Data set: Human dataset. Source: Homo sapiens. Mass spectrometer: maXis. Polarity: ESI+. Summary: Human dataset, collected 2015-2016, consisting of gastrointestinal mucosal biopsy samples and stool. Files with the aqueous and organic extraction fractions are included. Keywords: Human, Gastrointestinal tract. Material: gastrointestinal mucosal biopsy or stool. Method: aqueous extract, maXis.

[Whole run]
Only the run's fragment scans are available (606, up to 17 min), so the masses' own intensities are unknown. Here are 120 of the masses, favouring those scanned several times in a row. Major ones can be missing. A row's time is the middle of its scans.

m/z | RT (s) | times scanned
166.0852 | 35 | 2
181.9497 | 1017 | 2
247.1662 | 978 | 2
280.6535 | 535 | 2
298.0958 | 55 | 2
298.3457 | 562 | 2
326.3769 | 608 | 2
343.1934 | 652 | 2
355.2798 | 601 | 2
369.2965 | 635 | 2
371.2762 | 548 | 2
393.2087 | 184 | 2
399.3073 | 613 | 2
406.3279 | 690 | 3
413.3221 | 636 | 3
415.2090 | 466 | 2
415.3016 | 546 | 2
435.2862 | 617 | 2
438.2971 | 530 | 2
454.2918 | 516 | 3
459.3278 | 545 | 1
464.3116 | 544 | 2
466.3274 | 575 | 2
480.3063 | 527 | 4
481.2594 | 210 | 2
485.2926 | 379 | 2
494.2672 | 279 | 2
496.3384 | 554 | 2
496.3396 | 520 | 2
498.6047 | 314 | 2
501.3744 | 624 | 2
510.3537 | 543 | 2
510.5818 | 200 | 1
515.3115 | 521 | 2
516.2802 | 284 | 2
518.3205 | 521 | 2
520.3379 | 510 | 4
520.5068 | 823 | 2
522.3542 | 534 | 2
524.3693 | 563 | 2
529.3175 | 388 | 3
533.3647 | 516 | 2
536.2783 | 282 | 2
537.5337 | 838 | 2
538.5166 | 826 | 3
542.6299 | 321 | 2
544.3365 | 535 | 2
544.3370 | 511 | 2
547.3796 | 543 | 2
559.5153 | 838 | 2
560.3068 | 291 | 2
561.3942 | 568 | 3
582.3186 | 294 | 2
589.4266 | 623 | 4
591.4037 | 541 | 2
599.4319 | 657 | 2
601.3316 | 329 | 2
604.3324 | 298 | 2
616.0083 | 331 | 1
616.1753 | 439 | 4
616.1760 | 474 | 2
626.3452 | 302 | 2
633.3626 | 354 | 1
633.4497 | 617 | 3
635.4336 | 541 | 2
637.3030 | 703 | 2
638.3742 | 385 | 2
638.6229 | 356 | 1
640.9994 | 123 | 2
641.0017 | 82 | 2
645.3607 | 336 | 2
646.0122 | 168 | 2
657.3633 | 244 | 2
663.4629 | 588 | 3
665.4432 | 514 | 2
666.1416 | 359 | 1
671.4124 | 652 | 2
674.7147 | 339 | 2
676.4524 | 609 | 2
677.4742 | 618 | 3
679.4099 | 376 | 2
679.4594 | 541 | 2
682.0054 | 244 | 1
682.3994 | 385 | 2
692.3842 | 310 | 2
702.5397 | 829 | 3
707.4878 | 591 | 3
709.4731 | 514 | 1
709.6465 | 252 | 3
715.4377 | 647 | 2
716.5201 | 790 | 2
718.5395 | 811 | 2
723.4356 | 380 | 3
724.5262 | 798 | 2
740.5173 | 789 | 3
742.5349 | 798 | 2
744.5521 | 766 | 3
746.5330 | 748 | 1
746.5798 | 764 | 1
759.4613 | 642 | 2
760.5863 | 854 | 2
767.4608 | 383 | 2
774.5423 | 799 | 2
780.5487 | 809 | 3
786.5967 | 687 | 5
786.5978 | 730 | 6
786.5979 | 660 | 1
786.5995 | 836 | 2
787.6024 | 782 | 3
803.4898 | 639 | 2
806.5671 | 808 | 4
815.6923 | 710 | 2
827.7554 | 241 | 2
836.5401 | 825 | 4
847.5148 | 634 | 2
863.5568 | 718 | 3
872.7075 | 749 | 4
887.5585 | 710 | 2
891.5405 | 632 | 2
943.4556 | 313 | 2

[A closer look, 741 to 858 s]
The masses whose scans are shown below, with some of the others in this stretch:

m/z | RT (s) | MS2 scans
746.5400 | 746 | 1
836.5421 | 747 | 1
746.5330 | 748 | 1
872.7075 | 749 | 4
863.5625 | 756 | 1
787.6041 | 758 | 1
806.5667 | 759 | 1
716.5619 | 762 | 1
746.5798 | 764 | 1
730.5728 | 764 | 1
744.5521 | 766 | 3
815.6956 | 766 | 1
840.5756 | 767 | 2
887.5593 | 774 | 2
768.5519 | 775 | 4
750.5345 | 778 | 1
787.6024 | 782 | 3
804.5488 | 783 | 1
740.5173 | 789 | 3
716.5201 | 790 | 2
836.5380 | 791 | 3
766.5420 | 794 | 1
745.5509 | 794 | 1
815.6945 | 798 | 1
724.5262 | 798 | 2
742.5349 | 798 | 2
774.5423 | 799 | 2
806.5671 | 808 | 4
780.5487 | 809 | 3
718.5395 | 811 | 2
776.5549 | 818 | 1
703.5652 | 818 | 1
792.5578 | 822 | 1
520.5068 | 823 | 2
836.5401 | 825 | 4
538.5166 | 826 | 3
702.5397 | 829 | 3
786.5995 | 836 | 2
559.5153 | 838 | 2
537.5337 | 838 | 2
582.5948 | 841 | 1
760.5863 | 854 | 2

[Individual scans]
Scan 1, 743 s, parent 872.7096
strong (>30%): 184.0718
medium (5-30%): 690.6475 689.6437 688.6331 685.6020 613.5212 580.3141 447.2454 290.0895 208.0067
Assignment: PC 42:1, C50H98NO8P, [M+H]+; phosphatidylcholine by its class-specific fragments. Sum composition; the individual chains are not resolved.
Peak formulas, by exact mass:
- m/z 689.6437 C45H85O4+
- m/z 184.0718 C5H15NO4P+

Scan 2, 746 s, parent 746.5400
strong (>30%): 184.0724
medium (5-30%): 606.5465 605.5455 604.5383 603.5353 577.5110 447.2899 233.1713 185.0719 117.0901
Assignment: No annotation.

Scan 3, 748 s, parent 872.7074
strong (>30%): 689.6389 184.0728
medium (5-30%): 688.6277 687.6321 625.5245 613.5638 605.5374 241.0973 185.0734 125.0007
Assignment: C50H99NO8P+; most likely C50H98NO8P as [M+H]+. No structure assigned. Class: Glycerophospholipids.
Peak formulas, by exact mass:
- m/z 687.6321 C45H83O4+
- m/z 613.5638 C38H78O3P+
- m/z 241.0973 C12H18O3P+
- m/z 184.0728 C5H15NO4P+
- m/z 125.0007 C2H6O4P+

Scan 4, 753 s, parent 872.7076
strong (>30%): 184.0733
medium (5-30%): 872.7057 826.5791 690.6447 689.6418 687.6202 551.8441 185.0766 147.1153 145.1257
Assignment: [M+H]+ of PC 42:1, C50H98NO8P (rule-based lipid annotation). Only the total of carbons and double bonds is known.
Peak formulas, by exact mass:
- m/z 872.7057 precursor
- m/z 689.6418 C45H85O4+
- m/z 184.0733 C5H15NO4P+
- m/z 147.1153 C11H15+

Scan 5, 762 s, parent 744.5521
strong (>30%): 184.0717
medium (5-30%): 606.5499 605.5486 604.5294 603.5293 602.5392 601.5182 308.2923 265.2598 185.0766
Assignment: Ion formula probably C41H79NO8P+. Class: Glycerophospholipids.
Peak formulas, by exact mass:
- m/z 605.5486 C39H73O4+
- m/z 604.5294 C38H70NO4+
- m/z 603.5293 C39H71O4+
- m/z 601.5182 C39H69O4+
- m/z 308.2923 C20H38NO+
- m/z 184.0717 C5H15NO4P+

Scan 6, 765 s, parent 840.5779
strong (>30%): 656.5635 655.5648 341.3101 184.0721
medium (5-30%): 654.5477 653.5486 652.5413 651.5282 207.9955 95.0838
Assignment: A weak lead: PS 40:4, C46H82NO10P, [M+H]+.
Peak formulas, by exact mass:
- m/z 655.5648 C43H75O4+
- m/z 652.5413 C39H75NO4P+
- m/z 184.0721 C5H15NO4P+

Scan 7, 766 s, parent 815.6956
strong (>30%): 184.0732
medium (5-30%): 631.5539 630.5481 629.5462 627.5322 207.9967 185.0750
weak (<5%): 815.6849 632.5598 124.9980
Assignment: Lipid: SM 42:1;O2 (C47H95N2O6P, [M+H]+). Sum composition; the individual chains are not resolved.
Peak formulas, by exact mass:
- m/z 631.5539 C36H76N2O4P+
- m/z 184.0732 C5H15NO4P+

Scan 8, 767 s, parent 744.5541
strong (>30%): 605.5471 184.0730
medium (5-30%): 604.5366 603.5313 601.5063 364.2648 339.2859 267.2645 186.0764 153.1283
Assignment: Ion formula C41H79NO8P+; adduct and structure open. Class: Glycerophospholipids.
Peak formulas, by exact mass:
- m/z 605.5471 C39H73O4+
- m/z 604.5366 C35H75NO4P+
- m/z 603.5313 C39H71O4+
- m/z 364.2648 C25H34NO+
- m/z 339.2859 C21H39O3+
- m/z 186.0764 C8H12NO4+
- m/z 184.0730 C5H15NO4P+
- m/z 153.1283 C10H17O+

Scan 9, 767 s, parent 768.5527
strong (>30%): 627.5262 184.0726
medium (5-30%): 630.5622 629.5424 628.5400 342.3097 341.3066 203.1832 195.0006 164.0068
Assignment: Ion formula C43H79NO8P+; adduct and structure open.
Peak formulas, by exact mass:
- m/z 628.5400 C37H75NO4P+
- m/z 184.0726 C5H15NO4P+

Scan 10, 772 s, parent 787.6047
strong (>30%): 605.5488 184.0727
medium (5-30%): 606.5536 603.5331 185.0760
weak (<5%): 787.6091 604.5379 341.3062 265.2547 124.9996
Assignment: Ion formula probably C44H85NO8P+. What was isolated is the M+1 isotope of that ion.

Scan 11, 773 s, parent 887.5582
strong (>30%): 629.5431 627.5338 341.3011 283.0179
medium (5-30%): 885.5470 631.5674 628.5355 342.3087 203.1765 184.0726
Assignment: A weak lead: PI 38:4, C47H83O13P, [M+H]+. A better scan would help confirm this.
Peak formulas, by exact mass:
- m/z 631.5674 C41H75O4+
- m/z 627.5338 C41H71O4+
- m/z 341.3011 C21H41O3+

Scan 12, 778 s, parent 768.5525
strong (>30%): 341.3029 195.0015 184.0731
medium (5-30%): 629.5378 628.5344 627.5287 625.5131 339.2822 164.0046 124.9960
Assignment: Ion formula C43H79NO8P+; adduct and structure open. Class: Glycerophospholipids.
Peak formulas, by exact mass:
- m/z 341.3029 C21H41O3+
- m/z 184.0731 C5H15NO4P+

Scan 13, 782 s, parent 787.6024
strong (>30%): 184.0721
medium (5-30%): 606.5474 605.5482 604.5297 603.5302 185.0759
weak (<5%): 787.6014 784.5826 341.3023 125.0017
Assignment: Ion formula probably C44H85NO8P+. Class: Glycerophospholipids. What was isolated is the M+1 isotope of that ion.

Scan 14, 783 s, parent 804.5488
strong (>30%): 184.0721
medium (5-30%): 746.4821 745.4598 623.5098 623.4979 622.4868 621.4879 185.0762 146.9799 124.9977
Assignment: Likely the lipid PC 38:7 (C46H78NO8P, [M+H]+).
Peak formulas, by exact mass:
- m/z 184.0721 C5H15NO4P+

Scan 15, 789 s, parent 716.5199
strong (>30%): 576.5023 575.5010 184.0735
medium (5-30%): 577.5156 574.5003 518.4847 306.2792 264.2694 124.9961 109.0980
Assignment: Ion formula C39H75NO8P+; adduct and structure open. Class: Glycerophospholipids.
Peak formulas, by exact mass:
- m/z 577.5156 C37H69O4+
- m/z 575.5010 C37H67O4+
- m/z 306.2792 C20H36NO+
- m/z 264.2694 C18H34N+
- m/z 184.0735 C5H15NO4P+

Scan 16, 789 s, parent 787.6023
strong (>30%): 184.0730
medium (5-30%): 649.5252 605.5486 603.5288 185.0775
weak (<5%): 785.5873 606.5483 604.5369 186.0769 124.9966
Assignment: Ion formula C44H85NO8P+; adduct and structure open. Class: Glycerophospholipids. What was isolated is the M+1 isotope of that ion.

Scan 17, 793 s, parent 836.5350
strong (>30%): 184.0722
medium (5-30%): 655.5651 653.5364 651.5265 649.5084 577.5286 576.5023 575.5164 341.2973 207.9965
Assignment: A weak lead: PS 40:6, C46H78NO10P, [M+H]+. A better scan would help confirm this.
Peak formulas, by exact mass:
- m/z 655.5651 C43H75O4+
- m/z 184.0722 C5H15NO4P+

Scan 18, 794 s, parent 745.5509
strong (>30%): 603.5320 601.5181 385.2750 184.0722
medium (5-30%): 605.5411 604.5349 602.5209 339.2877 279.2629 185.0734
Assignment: Ion formula probably C40H78N2O8P+.
Peak formulas, by exact mass:
- m/z 339.2877 C21H39O3+
- m/z 184.0722 C5H15NO4P+

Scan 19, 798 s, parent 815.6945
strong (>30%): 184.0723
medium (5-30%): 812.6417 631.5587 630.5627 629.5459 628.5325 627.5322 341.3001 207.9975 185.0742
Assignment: C47H96N2O6P+; most likely C47H95N2O6P as [M+H]+. No structure assigned.
Peak formulas, by exact mass:
- m/z 184.0723 C5H15NO4P+

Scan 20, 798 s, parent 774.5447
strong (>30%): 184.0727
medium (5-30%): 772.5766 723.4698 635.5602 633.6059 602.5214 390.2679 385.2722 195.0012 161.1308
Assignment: Ion formula probably C45H77NO7P+. Class: Glycerophospholipids.
Peak formulas, by exact mass:
- m/z 184.0727 C5H15NO4P+
- m/z 161.1308 C12H17+

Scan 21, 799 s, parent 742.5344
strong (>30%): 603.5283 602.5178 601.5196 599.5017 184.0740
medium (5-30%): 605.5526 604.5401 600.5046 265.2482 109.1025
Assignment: Ion formula C41H77NO8P+; adduct and structure open. Class: Glycerophospholipids.
Peak formulas, by exact mass:
- m/z 605.5526 C39H73O4+
- m/z 601.5196 C39H69O4+
- m/z 599.5017 C39H67O4+

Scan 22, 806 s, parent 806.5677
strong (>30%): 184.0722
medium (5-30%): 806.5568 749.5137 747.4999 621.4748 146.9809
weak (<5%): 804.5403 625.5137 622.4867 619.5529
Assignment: C46H81NO8P+; most likely C46H80NO8P as [M+H]+. No structure assigned. Class: Glycerophospholipids.
Peak formulas, by exact mass:
- m/z 749.5137 C43H74O8P+ (C3H7N lost)
- m/z 747.4999 C43H72O8P+ (C3H9N lost)
- m/z 184.0722 C5H15NO4P+

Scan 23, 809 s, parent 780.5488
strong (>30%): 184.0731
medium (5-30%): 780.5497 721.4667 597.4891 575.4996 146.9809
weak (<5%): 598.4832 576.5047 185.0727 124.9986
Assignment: Ion formula probably C42H80NNaO8P+. Class: Glycerophospholipids.
Peak formulas, by exact mass:
- m/z 780.5497 precursor
- m/z 597.4891 C39H65O4+
- m/z 146.9809 C2H5NaO4P+

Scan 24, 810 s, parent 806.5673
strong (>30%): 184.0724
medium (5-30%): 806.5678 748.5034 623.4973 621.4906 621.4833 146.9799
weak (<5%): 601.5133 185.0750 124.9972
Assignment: C46H81NO8P+; most likely C46H80NO8P as [M+H]+. No structure assigned. Class: Glycerophospholipids.
Peak formulas, by exact mass:
- m/z 806.5678 precursor
- m/z 621.4906 C41H65O4+
- m/z 184.0724 C5H15NO4P+

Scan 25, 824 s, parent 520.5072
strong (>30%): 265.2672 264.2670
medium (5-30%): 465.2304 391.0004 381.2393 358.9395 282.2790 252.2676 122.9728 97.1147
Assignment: The fragments point to ceramide: Cer 18:1;O2/16:0, C34H67NO3, [M+H-H2O]+.
Peak formulas, by exact mass:
- m/z 282.2790 C18H36NO+
- m/z 264.2670 C18H34N+
- m/z 252.2676 C17H34N+

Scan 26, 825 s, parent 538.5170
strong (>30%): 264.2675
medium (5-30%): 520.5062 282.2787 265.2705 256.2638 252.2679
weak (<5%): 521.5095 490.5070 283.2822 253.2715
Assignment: Comes out with scan 25, and the two masses fit one molecule, C34H67NO3, as [M+H-H2O]+ there and [M+H]+ here. Lipid: Cer 18:1;O2/16:0 (C34H67NO3, [M+H]+).
Peak formulas, by exact mass:
- m/z 520.5062 C34H66NO2+ (H2O lost)
- m/z 282.2787 C18H36NO+
- m/z 264.2675 C18H34N+
- m/z 256.2638 C16H34NO+
- m/z 252.2679 C17H34N+

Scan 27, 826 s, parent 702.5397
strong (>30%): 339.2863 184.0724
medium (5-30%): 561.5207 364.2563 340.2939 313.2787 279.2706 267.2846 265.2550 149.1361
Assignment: Ion formula C39H77NO7P+; adduct and structure open. Class: Glycerophospholipids.
Peak formulas, by exact mass:
- m/z 561.5207 C37H69O3+
- m/z 339.2863 C21H39O3+
- m/z 184.0724 C5H15NO4P+

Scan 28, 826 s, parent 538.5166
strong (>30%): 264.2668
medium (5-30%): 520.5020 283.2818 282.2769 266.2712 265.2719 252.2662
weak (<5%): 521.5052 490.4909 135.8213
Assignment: Comes out with scan 25, and together they fit one molecule, C34H67NO3, as [M+H-H2O]+ there and [M+H]+ here. The fragments point to ceramide: Cer 18:1;O2/16:0, C34H67NO3, [M+H]+.
Peak formulas, by exact mass:
- m/z 282.2769 C18H36NO+
- m/z 264.2668 C18H34N+
- m/z 252.2662 C17H34N+

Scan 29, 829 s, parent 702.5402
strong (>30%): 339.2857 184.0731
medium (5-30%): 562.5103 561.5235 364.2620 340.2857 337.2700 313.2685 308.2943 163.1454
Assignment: Ion formula probably C39H77NO7P+.
Peak formulas, by exact mass:
- m/z 561.5235 C37H69O3+
- m/z 340.2857 C20H38NO3+
- m/z 339.2857 C21H39O3+
- m/z 337.2700 C21H37O3+
- m/z 308.2943 C20H38NO+
- m/z 184.0731 C5H15NO4P+

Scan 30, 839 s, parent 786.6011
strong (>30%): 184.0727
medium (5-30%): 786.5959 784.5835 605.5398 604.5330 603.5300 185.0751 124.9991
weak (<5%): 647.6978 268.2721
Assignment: phosphatidylcholine; PC 36:2; C44H84NO8P; [M+H]+.
Peak formulas, by exact mass:
- m/z 786.5959 precursor
- m/z 603.5300 C39H71O4+
- m/z 184.0727 C5H15NO4P+
- m/z 124.9991 C2H6O4P+

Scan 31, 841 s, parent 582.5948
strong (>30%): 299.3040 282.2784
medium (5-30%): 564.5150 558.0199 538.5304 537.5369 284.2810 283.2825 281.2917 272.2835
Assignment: Tentatively N-[2-(hexadecanoylamino)ethyl]octadecanamide, CCCCCCCCCCCCCCCCCC(=O)NCCNC(=O)CCCCCCCCCCCCCCC or a related isomer (C36H72N2O2, [M+NH4]+). A better scan would help confirm this.
Peak formulas, by exact mass:
- m/z 538.5304 C33H68N3O2+ (C3H8 lost)
- m/z 537.5369 C34H69N2O2+ (C2H7N lost)
- m/z 299.3040 C18H39N2O+
- m/z 282.2784 C18H36NO+

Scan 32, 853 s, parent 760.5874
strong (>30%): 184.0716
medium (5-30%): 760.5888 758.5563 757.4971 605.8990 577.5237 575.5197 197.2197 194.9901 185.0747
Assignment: phosphatidylcholine; PC 34:1; C42H82NO8P; [M+H]+.
Peak formulas, by exact mass:
- m/z 760.5888 precursor
- m/z 184.0716 C5H15NO4P+

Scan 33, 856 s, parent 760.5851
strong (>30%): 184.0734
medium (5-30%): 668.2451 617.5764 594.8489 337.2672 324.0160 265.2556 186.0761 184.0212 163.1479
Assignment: Fragments are those of a phosphatidylcholine. Mass fits PC 34:1, C42H82NO8P, as [M+H]+.
Peak formulas, by exact mass:
- m/z 184.0734 C5H15NO4P+
- m/z 163.1479 C12H19+

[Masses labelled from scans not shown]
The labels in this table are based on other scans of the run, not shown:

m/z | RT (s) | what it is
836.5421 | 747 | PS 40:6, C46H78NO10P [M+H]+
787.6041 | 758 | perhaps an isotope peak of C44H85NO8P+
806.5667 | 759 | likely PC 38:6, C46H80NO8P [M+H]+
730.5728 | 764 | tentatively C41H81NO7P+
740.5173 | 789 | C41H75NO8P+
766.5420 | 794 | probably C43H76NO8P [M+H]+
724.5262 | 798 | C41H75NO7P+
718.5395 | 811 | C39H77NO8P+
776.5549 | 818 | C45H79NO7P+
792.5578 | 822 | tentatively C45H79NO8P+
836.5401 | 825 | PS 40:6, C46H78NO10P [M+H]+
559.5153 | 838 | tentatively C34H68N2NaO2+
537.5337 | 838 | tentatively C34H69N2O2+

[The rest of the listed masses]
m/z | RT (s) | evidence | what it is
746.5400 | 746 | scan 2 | no label
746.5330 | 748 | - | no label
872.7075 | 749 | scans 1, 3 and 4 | PC 42:1, C50H98NO8P [M+H]+
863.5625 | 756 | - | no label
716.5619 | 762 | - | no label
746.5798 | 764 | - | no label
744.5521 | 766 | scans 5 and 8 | tentatively C41H79NO8P+
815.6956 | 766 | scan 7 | SM 42:1;O2, C47H95N2O6P [M+H]+
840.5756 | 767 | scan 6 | tentatively PS 40:4, C46H82NO10P [M+H]+
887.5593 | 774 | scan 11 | tentatively PI 38:4, C47H83O13P [M+H]+
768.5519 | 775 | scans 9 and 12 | C43H79NO8P+
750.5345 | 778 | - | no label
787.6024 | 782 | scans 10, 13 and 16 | perhaps an isotope peak of C44H85NO8P+
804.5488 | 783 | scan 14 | likely PC 38:7, C46H78NO8P [M+H]+
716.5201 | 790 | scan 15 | C39H75NO8P+
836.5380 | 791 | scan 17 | tentatively PS 40:6, C46H78NO10P [M+H]+
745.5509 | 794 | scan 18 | tentatively C40H78N2O8P+
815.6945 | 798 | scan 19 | probably C47H95N2O6P [M+H]+
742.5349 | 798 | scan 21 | C41H77NO8P+
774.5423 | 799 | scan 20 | tentatively C45H77NO7P+
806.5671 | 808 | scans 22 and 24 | probably C46H80NO8P [M+H]+
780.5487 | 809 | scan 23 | tentatively C42H80NNaO8P+
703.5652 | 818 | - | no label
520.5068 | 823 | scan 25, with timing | probably [M+H-H2O]+ of the molecule that gives 538.5166 (Cer 18:1;O2/16:0)
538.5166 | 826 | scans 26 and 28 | Cer 18:1;O2/16:0, C34H67NO3 [M+H]+
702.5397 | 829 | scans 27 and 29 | C39H77NO7P+
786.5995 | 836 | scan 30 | PC 36:2, C44H84NO8P [M+H]+
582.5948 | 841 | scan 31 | tentatively N-[2-(hexadecanoylamino)ethyl]octadecanamide or an isomer, C36H72N2O2 [M+NH4]+, usually a lab contaminant
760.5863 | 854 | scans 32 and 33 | PC 34:1, C42H82NO8P [M+H]+

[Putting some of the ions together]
- At 826 s, 2 masses probably come from one molecule, Cer 18:1;O2/16:0 (C34H67NO3): 538.5166 [M+H]+ and 520.5068 [M+H-H2O]+.